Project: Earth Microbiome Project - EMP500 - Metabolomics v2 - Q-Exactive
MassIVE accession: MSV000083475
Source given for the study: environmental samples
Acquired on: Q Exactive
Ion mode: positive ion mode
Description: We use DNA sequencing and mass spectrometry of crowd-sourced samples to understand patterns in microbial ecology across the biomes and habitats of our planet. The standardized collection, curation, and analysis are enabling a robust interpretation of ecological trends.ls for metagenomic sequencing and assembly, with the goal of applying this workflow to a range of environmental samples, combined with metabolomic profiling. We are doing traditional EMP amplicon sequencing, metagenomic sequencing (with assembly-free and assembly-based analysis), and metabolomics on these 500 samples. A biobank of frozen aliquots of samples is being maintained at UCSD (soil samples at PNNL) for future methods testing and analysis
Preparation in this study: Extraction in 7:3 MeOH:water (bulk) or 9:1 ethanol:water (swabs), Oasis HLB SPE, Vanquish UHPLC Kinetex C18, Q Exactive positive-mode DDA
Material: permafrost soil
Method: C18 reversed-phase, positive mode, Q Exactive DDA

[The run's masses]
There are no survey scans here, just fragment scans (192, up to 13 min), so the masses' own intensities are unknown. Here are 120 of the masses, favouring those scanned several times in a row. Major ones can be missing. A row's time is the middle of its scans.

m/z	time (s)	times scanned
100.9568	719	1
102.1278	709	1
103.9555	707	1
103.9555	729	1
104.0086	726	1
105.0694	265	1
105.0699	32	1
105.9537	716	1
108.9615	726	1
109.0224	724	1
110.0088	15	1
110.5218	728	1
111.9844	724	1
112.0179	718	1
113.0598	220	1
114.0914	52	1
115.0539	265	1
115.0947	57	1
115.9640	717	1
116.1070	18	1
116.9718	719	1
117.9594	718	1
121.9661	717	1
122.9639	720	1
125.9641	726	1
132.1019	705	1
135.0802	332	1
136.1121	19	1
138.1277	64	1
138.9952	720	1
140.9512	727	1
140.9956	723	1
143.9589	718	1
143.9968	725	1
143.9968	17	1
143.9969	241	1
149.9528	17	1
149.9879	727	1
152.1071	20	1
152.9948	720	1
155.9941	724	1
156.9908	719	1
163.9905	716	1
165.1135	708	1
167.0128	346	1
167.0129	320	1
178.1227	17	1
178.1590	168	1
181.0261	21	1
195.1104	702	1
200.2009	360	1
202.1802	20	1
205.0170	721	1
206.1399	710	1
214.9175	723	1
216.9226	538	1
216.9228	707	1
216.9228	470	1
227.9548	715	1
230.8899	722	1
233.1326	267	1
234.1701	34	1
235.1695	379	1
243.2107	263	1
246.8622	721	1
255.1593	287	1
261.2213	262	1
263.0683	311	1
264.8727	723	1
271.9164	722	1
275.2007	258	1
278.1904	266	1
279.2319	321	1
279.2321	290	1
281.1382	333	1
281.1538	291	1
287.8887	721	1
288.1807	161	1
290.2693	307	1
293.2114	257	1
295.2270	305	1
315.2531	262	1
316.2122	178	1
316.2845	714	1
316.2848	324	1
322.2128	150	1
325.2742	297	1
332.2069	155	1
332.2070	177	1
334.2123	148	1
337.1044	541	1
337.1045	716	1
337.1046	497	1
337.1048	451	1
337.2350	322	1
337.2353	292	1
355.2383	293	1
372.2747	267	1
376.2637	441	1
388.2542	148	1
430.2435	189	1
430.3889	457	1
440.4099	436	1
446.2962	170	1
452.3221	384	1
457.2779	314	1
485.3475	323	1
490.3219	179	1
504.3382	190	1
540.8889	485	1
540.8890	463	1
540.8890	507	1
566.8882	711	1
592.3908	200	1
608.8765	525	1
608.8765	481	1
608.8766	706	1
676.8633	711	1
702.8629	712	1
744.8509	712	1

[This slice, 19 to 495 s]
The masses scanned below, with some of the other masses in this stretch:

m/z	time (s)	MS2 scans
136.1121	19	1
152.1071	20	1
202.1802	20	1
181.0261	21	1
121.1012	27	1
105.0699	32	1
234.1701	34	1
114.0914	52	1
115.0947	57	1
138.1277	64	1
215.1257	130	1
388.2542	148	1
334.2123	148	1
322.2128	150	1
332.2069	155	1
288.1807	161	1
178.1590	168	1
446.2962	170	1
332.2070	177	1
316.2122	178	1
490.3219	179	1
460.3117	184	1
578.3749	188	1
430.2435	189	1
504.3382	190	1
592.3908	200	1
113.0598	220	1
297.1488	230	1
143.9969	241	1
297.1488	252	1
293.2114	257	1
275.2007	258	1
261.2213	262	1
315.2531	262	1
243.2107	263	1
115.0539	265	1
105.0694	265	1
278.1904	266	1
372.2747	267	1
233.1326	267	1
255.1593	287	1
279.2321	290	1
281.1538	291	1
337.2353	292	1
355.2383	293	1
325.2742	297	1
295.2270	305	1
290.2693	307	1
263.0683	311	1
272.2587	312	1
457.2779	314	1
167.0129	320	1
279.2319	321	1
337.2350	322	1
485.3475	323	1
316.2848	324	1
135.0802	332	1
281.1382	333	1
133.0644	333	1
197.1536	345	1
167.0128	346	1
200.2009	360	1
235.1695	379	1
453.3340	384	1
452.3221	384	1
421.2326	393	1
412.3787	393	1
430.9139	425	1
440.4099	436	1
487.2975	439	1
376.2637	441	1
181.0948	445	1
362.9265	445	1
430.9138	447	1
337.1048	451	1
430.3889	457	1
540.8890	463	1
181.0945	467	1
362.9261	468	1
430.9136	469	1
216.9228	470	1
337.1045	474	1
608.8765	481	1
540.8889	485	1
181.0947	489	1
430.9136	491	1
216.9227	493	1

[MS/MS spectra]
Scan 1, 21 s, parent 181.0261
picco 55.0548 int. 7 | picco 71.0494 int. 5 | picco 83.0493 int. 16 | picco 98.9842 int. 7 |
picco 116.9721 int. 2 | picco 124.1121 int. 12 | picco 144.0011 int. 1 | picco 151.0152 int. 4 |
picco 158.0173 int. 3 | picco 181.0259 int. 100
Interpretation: Ion formula C5H10O5P+; adduct and structure open.
Peak formulas, by exact mass:
- 55.0548 = C4H7+ (loss of CH3O5P)
- 71.0494 = C4H7O+ (loss of CH3O4P)
- 83.0493 = C5H7O+ (loss of H3PO4)
- 98.9842 = H4O4P+ (loss of C5H6O)
- 151.0152 = C4H8O4P+ (loss of CH2O)
- 181.0259 = C5H10O5P+ precursor
Structure candidates for C5H9O5P [M+H]+, most likely first:
- 30% O=P12OCC(CO)(CO1)CO2
- 6% O=P1(O)OCC2(COC2)CO1 (in silico)
- 64% other

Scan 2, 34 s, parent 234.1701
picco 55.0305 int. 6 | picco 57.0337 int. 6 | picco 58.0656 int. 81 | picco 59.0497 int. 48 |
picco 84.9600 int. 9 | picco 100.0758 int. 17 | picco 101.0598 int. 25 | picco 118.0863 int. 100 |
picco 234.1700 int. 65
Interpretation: Ion formula C11H24NO4+; adduct and structure open.
Peak formulas, by exact mass:
- 57.0337 = C3H5O+ (loss of C8H19NO3)
- 58.0656 = C3H8N+ (loss of C8H16O4)
- 59.0497 = C3H7O+ (loss of C8H17NO3)
- 100.0758 = C5H10NO+ (loss of C6H14O3)
- 101.0598 = C5H9O2+ (loss of C6H15NO2)
- 118.0863 = C5H12NO2+ (loss of C6H12O2)
- 234.1700 = C11H24NO4+ precursor

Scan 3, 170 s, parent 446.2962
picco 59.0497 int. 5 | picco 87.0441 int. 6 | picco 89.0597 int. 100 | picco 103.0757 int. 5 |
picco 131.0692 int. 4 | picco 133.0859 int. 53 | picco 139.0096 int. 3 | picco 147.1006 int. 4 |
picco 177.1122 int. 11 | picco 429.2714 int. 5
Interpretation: C19H44NO10+; most likely C19H40O10 as [M+NH4]+. No structure assigned.
Peak formulas, by exact mass:
- 59.0497 = C3H7O+
- 87.0441 = C4H7O2+
- 89.0597 = C4H9O2+
- 103.0757 = C5H11O2+
- 133.0859 = C6H13O3+
- 177.1122 = C8H17O4+

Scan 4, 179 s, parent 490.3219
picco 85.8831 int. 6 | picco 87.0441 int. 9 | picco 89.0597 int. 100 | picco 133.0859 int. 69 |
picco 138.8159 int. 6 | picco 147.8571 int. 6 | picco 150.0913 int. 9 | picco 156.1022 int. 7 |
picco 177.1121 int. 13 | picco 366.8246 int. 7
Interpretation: C21H48NO11+; most likely C21H44O11 as [M+NH4]+. No structure assigned. Class: Organooxygen compounds.
Peak formulas, by exact mass:
- 87.0441 = C4H7O2+
- 89.0597 = C4H9O2+
- 133.0859 = C6H13O3+
- 150.0913 = C9H12NO+
- 156.1022 = C8H14NO2+
- 177.1121 = C8H17O4+

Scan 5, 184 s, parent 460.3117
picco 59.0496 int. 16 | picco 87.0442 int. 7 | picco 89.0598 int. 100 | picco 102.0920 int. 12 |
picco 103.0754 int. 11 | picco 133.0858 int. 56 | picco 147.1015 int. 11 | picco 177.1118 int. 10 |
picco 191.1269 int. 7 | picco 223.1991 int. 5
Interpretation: C20H46NO10+; most likely C20H42O10 as [M+NH4]+. No structure assigned.
Peak formulas, by exact mass:
- 59.0496 = C3H7O+
- 87.0442 = C4H7O2+
- 89.0598 = C4H9O2+
- 103.0754 = C5H11O2+
- 133.0858 = C6H13O3+
- 147.1015 = C7H15O3+
- 177.1118 = C8H17O4+
- 191.1269 = C9H19O4+
Structure candidates for C20H42O10 [M+NH4]+, most likely first:
- 9% CC(O)COC(C)COCCOCCOCCOCCOCCOCCOCCO (in silico)
- 6% CC(CO)OCC(C)OCCOCCOCCOCCOCCOCCOCCO (in silico)
- 85% other

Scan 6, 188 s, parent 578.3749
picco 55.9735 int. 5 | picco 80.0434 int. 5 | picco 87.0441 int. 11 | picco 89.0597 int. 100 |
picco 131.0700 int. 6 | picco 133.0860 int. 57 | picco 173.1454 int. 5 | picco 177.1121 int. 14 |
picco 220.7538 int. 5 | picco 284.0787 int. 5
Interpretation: C25H56NO13+; most likely C25H52O13 as [M+NH4]+. No structure assigned.
Peak formulas, by exact mass:
- 87.0441 = C4H7O2+
- 89.0597 = C4H9O2+
- 131.0700 = C6H11O3+
- 133.0860 = C6H13O3+
- 177.1121 = C8H17O4+
Structure candidates for C25H52O13 [M+NH4]+, most likely first:
- 19% COCCOCCOCCOCCOCCOCCOCCOCCOCCOCCOCCOCCO
- 11% CC(O)COCCOCCOCCOCCOCCOCCOCCOCCOCCOCCOCCO
- 70% other

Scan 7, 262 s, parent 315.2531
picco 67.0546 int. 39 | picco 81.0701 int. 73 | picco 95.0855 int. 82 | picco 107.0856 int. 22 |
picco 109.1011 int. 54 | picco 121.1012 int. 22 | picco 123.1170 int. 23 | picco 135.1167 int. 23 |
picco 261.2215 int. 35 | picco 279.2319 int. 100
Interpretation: C18H35O4+; most likely C18H34O4 as [M+H]+. No structure assigned.
Peak formulas, by exact mass:
- 67.0546 = C5H7+
- 81.0701 = C6H9+
- 95.0855 = C7H11+
- 107.0856 = C8H11+
- 109.1011 = C8H13+
- 121.1012 = C9H13+
- 123.1170 = C9H15+ (loss of C9H20O4)
- 135.1167 = C10H15+
- 261.2215 = C18H29O+ (loss of 3 H2O)
- 279.2319 = C18H31O2+ (loss of 2 H2O)
Structure candidates for C18H34O4 [M+H]+, most likely first:
- 10% 18-hydroxy-(9,10)-epoxy-octadecanoate, O=C(O)CCCCCCCC1OC1CCCCCCCCO
- 90% other

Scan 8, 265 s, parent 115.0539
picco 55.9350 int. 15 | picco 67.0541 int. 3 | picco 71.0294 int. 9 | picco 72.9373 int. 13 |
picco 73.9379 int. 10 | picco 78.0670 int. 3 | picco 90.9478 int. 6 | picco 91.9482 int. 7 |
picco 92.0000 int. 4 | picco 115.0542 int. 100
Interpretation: Likely inorganic or metal-containing ion. A better scan would help confirm this.

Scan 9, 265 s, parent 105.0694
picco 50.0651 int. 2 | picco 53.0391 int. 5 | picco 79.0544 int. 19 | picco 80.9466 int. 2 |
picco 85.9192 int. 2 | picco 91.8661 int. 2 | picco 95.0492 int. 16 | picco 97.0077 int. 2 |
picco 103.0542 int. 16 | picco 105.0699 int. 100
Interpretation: Fragments with one fitting formula: 103.0542 C8H7+, 79.0544 C6H7+.

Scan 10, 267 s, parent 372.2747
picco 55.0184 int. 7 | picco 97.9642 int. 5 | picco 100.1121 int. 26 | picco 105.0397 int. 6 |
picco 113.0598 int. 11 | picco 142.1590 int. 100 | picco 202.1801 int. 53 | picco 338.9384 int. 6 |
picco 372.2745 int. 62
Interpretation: Best ion formula, uncertain: C20H38NO5+.
Peak formulas, by exact mass:
- 55.0184 = C3H3O+
- 100.1121 = C6H14N+
- 113.0598 = C6H9O2+
- 142.1590 = C9H20N+
- 202.1801 = C11H24NO2+ (loss of C9H14O3)
- 372.2745 = C20H38NO5+ precursor

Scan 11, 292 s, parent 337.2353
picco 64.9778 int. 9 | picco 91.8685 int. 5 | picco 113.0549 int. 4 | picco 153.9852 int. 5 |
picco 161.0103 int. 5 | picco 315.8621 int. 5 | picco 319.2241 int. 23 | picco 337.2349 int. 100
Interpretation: Best ion formula, uncertain: C18H34NaO4+. This ion alone may not settle the call.

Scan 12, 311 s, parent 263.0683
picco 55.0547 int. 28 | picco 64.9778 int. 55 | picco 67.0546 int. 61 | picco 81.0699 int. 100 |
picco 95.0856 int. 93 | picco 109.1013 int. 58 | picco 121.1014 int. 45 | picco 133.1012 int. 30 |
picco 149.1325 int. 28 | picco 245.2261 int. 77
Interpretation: Best ion formula, uncertain: C15H12NaO3+. This ion alone may not settle the call.

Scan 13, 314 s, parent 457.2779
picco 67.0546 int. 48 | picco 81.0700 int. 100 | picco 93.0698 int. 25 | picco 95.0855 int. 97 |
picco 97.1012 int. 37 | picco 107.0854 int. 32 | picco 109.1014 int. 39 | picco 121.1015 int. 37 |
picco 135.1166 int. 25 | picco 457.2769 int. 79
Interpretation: Fragments with one fitting formula: 135.1166 C10H15+, 121.1015 C9H13+, 109.1014 C8H13+, 107.0854 C8H11+, 97.1012 C7H13+, 95.0855 C7H11+, 93.0698 C7H9+, 81.0700 C6H9+, 67.0546 C5H7+.

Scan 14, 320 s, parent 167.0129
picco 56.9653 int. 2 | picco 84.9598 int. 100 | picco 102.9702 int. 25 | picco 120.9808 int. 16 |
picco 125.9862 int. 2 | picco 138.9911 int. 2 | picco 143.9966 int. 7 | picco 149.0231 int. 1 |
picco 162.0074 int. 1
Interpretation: Likely inorganic or metal-containing ion.

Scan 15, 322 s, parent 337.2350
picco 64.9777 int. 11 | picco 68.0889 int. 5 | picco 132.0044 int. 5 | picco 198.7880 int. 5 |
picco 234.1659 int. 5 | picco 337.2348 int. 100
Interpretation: Best ion formula, uncertain: C18H34NaO4+. A better scan would help confirm this.

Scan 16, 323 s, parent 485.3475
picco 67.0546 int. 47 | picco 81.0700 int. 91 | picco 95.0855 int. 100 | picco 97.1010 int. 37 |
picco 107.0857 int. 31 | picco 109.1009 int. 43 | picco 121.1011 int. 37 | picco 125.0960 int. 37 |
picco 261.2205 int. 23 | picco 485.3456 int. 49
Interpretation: Level 4: C27H48O7 | [M+H]+.
Peak formulas, by exact mass:
- 67.0546 = C5H7+
- 81.0700 = C6H9+
- 95.0855 = C7H11+
- 97.1010 = C7H13+
- 107.0857 = C8H11+
- 109.1009 = C8H13+
- 121.1011 = C9H13+
- 125.0960 = C8H13O+
- 261.2205 = C18H29O+
- 485.3456 = C27H49O7+ precursor

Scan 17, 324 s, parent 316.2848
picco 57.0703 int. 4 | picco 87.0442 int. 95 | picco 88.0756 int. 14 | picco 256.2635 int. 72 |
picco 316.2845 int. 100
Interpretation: Tentatively 2-[dodecyl(2-hydroxyethyl)amino]ethyl acetate, CCCCCCCCCCCCN(CCO)CCOC(C)=O or a related isomer (C18H37NO3, [M+H]+).
Peak formulas, by exact mass:
- 57.0703 = C4H9+
- 87.0442 = C4H7O2+
- 88.0756 = C4H10NO+
- 256.2635 = C16H34NO+ (loss of C2H4O2)
- 316.2845 = C18H38NO3+ precursor
Structure candidates for C18H37NO3 [M+H]+, most likely first:
- 35% 2-[dodecyl(2-hydroxyethyl)amino]ethyl acetate, CCCCCCCCCCCCN(CCO)CCOC(C)=O
- 65% other

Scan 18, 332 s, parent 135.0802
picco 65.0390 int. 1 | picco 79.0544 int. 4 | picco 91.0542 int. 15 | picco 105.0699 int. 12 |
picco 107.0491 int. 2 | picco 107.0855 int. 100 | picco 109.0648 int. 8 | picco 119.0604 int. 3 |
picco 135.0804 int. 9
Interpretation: C9H11O+; most likely C9H10O as [M+H]+. No structure assigned.
Peak formulas, by exact mass:
- 79.0544 = C6H7+ (loss of C3H4O)
- 91.0542 = C7H7+ (loss of C2H4O)
- 105.0699 = C8H9+ (loss of CH2O)
- 107.0855 = C8H11+ (loss of CO)
- 109.0648 = C7H9O+ (loss of C2H2)
- 135.0804 = C9H11O+ precursor
Structure candidates for C9H10O [M+H]+, most likely first:
- 15% 3,4-Dimethylbenzaldehyde, Cc1ccc(C=O)cc1C
- 7% 2,4-Dimethylbenzaldehyde, Cc1ccc(C=O)c(C)c1
- 4% 3,5-Dimethylbenzaldehyde, Cc1cc(C)cc(C=O)c1
- 74% other

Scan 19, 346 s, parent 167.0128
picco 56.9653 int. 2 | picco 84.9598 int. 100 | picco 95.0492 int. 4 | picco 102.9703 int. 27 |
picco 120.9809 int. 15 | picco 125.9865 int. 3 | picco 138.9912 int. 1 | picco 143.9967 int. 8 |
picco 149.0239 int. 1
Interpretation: Likely inorganic or metal-containing ion.

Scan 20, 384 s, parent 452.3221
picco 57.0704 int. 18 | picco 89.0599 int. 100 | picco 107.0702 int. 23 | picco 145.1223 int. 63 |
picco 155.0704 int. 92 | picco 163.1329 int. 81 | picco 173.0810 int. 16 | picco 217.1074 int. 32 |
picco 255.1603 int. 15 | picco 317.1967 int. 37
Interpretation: [M+NH4]+ of C22H42O8, probably Bis[2-(2-butoxyethoxy)ethyl] hexandioate, CCCCOCCOCCOC(=O)CCCCC(=O)OCCOCCOCCCC.
Peak formulas, by exact mass:
- 57.0704 = C4H9+ (piece *CCCC)
- 89.0599 = C4H9O2+
- 107.0702 = C4H11O3+
- 145.1223 = C8H17O2+ (piece *CCOCCOCCCC)
- 155.0704 = C8H11O3+
- 163.1329 = C8H19O3+ (piece *OCCOCCOCCCC)
- 173.0810 = C8H13O4+
- 217.1074 = C10H17O5+
Structure candidates for C22H42O8 [M+NH4]+, most likely first:
- 71% Bis[2-(2-butoxyethoxy)ethyl] hexandioate, CCCCOCCOCCOC(=O)CCCCC(=O)OCCOCCOCCCC
- 3% bis[2-(2-butoxyethoxy)ethyl] 2-propylpropanedioate, CCCCOCCOCCOC(=O)C(CCC)C(=O)OCCOCCOCCCC
- 26% other

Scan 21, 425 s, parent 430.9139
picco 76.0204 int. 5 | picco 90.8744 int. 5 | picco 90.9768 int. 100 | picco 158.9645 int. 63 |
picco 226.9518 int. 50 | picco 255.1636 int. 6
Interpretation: Likely salt cluster ion.

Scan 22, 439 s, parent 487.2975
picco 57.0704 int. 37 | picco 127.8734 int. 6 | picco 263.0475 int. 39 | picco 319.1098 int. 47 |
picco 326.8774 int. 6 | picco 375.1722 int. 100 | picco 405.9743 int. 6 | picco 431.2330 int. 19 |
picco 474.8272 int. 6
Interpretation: Tentatively CC(C)(C)c1cc2c(c(C(C)(C)C)c1)OP(=O)(O)Oc1c(cc(C(C)(C)C)cc1C(C)(C)C)C2 (C29H43O4P, [M+H]+).
Peak formulas, by exact mass:
- 57.0704 = C4H9+
- 263.0475 = C13H12O4P+
- 319.1098 = C17H20O4P+ (loss of C12H24)
- 375.1722 = C21H28O4P+ (loss of C8H16)
Structure candidates for C29H43O4P [M+H]+, most likely first:
- 53% CC(C)(C)c1cc2c(c(C(C)(C)C)c1)OP(=O)(O)Oc1c(cc(C(C)(C)C)cc1C(C)(C)C)C2
- 4% CC(C)(C)c1ccc2c(C(C)(C)C)c1Cc1c(C(C)(C)C)ccc(c1C(C)(C)C)OP(=O)(O)O2
- 4% COP1(=O)Oc2c(cc(C(C)(C)C)cc2C(C)(C)C)-c2cc(C(C)(C)C)cc(C(C)(C)C)c2O1
- 4% CC(C)(C)c1cc2c(c(C(C)(C)C)c1)Cc1c(cc(C(C)(C)C)cc1C(C)(C)C)OP(=O)(O)O2
- 35% other

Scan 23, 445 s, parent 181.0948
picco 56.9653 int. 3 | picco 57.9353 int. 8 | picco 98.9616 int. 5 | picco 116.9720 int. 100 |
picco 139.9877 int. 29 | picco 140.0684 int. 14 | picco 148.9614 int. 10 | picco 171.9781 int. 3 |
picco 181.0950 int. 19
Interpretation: Best ion formula, uncertain: C7H14N2NaO2+. Much of the strong signal is not assigned to this ion.

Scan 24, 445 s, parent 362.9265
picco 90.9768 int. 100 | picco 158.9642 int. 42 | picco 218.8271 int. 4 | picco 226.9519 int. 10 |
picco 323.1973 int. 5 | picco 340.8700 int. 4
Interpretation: Likely salt cluster ion.

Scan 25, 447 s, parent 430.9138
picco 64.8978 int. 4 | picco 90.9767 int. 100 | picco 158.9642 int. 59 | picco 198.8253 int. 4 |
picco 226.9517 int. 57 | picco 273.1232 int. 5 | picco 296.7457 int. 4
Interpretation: Likely salt cluster ion.

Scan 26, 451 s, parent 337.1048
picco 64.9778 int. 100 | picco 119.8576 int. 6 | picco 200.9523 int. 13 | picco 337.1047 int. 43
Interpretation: Best ion formula, uncertain: C18H18NaO5+. A better scan would help confirm this. Much of the strong signal is not assigned to this ion.

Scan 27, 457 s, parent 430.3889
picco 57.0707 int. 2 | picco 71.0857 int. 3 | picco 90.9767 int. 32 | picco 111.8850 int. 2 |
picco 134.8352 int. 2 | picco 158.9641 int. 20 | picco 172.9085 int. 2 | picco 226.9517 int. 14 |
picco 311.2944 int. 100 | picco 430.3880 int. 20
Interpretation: Tentatively bis(2-hydroxyethyl)-methyl-(2-octadecanoyloxyethyl)azanium, CCCCCCCCCCCCCCCCCC(=O)OCC[N+](C)(CCO)CCO or a related isomer (C25H52NO4, [M]+). A better scan would help confirm this.
Peak formulas, by exact mass:
- 311.2944 = C20H39O2+ (loss of C5H13NO2)
- 430.3880 = C25H52NO4+ precursor

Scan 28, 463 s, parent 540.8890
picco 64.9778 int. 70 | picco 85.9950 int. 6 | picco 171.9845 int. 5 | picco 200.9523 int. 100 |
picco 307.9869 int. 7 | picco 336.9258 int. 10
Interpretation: Likely inorganic or metal-containing ion.

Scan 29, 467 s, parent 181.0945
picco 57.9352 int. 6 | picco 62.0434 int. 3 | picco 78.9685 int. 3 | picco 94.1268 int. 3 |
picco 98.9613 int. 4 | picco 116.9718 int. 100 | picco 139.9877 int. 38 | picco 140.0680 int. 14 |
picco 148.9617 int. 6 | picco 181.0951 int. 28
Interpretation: Best ion formula, uncertain: C7H14N2NaO2+. Much of the strong signal is not assigned to this ion.

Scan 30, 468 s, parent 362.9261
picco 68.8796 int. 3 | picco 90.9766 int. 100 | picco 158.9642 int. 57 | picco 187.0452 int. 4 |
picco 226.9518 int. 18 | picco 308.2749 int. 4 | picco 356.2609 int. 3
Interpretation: Likely salt cluster ion.

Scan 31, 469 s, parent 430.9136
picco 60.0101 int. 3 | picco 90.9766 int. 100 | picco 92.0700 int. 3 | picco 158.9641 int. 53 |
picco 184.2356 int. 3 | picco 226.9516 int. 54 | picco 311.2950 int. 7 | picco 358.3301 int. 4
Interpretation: Likely salt cluster ion.

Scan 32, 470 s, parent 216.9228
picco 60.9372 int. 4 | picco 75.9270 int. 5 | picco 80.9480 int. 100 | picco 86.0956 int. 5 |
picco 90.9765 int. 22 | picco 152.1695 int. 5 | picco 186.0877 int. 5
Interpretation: Likely inorganic or metal-containing ion.

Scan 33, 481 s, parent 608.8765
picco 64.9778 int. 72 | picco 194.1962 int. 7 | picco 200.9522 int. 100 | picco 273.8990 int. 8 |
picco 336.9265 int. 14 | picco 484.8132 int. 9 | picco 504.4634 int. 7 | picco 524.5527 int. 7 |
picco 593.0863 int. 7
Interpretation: Likely inorganic or metal-containing ion.

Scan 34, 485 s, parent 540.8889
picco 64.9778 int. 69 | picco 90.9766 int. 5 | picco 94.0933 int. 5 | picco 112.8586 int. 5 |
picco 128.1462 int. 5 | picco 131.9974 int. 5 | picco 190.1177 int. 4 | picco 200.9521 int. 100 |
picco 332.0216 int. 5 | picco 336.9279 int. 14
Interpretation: Likely inorganic or metal-containing ion.

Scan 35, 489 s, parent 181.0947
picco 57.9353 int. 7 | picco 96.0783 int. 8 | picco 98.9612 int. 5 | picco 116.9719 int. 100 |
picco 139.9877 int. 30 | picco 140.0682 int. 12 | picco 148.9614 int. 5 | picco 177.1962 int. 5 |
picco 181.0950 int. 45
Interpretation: Best ion formula, uncertain: C7H14N2NaO2+. Much of the strong signal is not assigned to this ion.

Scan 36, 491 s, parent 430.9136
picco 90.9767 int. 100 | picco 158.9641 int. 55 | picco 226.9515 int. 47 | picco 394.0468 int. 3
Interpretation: Likely salt cluster ion.

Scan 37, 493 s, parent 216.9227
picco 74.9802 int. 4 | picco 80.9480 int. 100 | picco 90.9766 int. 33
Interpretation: Likely salt cluster ion: C2H2O4ClNa4+. A better scan would help confirm this.

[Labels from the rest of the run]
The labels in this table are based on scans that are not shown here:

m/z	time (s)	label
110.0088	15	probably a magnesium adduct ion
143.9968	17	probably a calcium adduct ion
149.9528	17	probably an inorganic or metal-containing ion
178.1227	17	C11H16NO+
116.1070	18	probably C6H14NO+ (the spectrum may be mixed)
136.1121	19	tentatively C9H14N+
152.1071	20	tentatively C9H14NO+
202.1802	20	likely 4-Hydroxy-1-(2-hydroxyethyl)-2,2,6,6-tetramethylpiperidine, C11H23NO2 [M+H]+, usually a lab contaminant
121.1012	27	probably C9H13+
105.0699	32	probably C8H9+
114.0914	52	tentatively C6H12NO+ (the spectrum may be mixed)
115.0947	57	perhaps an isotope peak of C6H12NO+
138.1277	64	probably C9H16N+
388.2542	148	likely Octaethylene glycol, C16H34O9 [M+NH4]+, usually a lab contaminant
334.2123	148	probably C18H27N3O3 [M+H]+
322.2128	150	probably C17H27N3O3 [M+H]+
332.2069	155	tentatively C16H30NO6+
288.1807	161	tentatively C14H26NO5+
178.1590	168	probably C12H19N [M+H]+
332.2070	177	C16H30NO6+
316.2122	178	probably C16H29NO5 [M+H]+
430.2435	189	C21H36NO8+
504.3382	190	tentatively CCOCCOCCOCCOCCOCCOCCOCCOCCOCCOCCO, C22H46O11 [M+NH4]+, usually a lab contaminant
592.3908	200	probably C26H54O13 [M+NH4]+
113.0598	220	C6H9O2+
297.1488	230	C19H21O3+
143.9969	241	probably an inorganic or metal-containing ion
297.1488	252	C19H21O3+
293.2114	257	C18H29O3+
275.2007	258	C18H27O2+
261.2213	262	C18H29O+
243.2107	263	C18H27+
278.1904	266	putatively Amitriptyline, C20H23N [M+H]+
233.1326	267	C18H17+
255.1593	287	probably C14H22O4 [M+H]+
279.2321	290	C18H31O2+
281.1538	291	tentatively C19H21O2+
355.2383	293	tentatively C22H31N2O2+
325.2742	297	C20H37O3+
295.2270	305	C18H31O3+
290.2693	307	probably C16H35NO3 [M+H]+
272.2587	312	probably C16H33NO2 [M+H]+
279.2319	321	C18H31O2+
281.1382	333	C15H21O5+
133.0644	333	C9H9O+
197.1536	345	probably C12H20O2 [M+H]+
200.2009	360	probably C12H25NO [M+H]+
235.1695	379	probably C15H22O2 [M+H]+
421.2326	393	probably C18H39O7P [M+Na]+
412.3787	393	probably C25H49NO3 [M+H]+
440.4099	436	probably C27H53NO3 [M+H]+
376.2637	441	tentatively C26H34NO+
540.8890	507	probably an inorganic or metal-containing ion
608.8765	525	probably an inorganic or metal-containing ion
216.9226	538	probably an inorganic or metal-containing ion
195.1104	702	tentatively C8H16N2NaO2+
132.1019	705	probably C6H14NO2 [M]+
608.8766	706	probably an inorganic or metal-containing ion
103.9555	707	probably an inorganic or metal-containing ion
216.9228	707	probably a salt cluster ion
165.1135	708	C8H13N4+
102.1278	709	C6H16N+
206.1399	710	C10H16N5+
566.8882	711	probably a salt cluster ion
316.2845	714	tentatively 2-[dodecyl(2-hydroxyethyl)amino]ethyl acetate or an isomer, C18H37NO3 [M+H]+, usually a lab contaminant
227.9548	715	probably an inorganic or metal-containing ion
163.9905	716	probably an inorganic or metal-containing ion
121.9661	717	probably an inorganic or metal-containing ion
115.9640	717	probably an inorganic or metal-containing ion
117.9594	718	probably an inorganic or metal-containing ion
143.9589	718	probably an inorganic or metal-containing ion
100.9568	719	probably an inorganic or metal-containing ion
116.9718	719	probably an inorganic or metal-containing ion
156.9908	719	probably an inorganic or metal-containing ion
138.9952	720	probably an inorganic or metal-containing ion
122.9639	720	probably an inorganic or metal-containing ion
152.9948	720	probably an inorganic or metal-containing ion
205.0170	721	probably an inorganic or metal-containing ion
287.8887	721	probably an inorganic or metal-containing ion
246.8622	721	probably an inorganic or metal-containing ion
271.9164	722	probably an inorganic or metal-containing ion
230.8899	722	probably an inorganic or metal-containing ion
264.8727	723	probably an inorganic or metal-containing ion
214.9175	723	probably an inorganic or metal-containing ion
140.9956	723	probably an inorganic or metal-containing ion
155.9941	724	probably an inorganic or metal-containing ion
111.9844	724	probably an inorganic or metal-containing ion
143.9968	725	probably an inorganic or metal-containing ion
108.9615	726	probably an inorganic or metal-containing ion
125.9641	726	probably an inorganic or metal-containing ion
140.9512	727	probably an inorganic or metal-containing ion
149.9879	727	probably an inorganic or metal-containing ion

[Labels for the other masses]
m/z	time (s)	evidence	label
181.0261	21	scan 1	C5H10O5P+
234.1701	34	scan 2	C11H24NO4+
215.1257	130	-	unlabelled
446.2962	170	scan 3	probably C19H40O10 [M+NH4]+
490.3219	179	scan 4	probably C21H44O11 [M+NH4]+
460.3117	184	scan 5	probably C20H42O10 [M+NH4]+
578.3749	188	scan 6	probably C25H52O13 [M+NH4]+
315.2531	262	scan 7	probably C18H34O4 [M+H]+
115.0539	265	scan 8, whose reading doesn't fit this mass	unlabelled
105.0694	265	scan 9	unlabelled
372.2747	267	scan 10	tentatively C20H38NO5+
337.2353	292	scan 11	tentatively C18H34NaO4+
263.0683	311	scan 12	tentatively C15H12NaO3+
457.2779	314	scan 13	unlabelled
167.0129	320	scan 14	probably an inorganic or metal-containing ion
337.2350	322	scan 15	tentatively C18H34NaO4+
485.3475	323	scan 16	probably C27H48O7 [M+H]+
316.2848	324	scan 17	tentatively 2-[dodecyl(2-hydroxyethyl)amino]ethyl acetate or an isomer, C18H37NO3 [M+H]+, usually a lab contaminant
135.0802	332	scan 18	probably C9H10O [M+H]+
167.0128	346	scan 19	probably an inorganic or metal-containing ion
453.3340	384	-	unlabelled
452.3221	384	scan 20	likely Bis[2-(2-butoxyethoxy)ethyl] hexandioate, C22H42O8 [M+NH4]+, usually a lab contaminant
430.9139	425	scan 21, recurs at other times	probably a salt cluster ion (perhaps background, or a peak's tail)
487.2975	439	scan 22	tentatively CC(C)(C)c1cc2c(c(C(C)(C)C)c1)OP(=O)(O)Oc1c(cc(C(C)(C)C)cc1C(C)(C)C)C2, C29H43O4P [M+H]+, usually a lab contaminant
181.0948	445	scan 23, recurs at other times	tentatively C7H14N2NaO2+ (the spectrum may be mixed) (perhaps background, or a peak's tail)
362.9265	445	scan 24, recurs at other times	probably a salt cluster ion (perhaps background, or a peak's tail)
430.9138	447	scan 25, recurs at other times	probably a salt cluster ion (perhaps background, or a peak's tail)
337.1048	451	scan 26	tentatively C18H18NaO5+ (the spectrum may be mixed)
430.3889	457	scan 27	tentatively bis(2-hydroxyethyl)-methyl-(2-octadecanoyloxyethyl)azanium or an isomer, C25H52NO4 [M]+, usually a lab contaminant
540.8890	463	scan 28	probably an inorganic or metal-containing ion
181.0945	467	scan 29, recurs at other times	tentatively C7H14N2NaO2+ (the spectrum may be mixed) (perhaps background, or a peak's tail)
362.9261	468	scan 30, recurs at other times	probably a salt cluster ion (perhaps background, or a peak's tail)
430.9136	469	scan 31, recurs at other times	probably a salt cluster ion (perhaps background, or a peak's tail)
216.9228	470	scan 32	probably an inorganic or metal-containing ion
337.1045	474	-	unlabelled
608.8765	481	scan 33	probably an inorganic or metal-containing ion
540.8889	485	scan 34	probably an inorganic or metal-containing ion
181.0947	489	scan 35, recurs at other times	tentatively C7H14N2NaO2+ (the spectrum may be mixed) (perhaps background, or a peak's tail)
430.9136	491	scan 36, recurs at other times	probably a salt cluster ion (perhaps background, or a peak's tail)
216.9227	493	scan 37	probably a salt cluster ion
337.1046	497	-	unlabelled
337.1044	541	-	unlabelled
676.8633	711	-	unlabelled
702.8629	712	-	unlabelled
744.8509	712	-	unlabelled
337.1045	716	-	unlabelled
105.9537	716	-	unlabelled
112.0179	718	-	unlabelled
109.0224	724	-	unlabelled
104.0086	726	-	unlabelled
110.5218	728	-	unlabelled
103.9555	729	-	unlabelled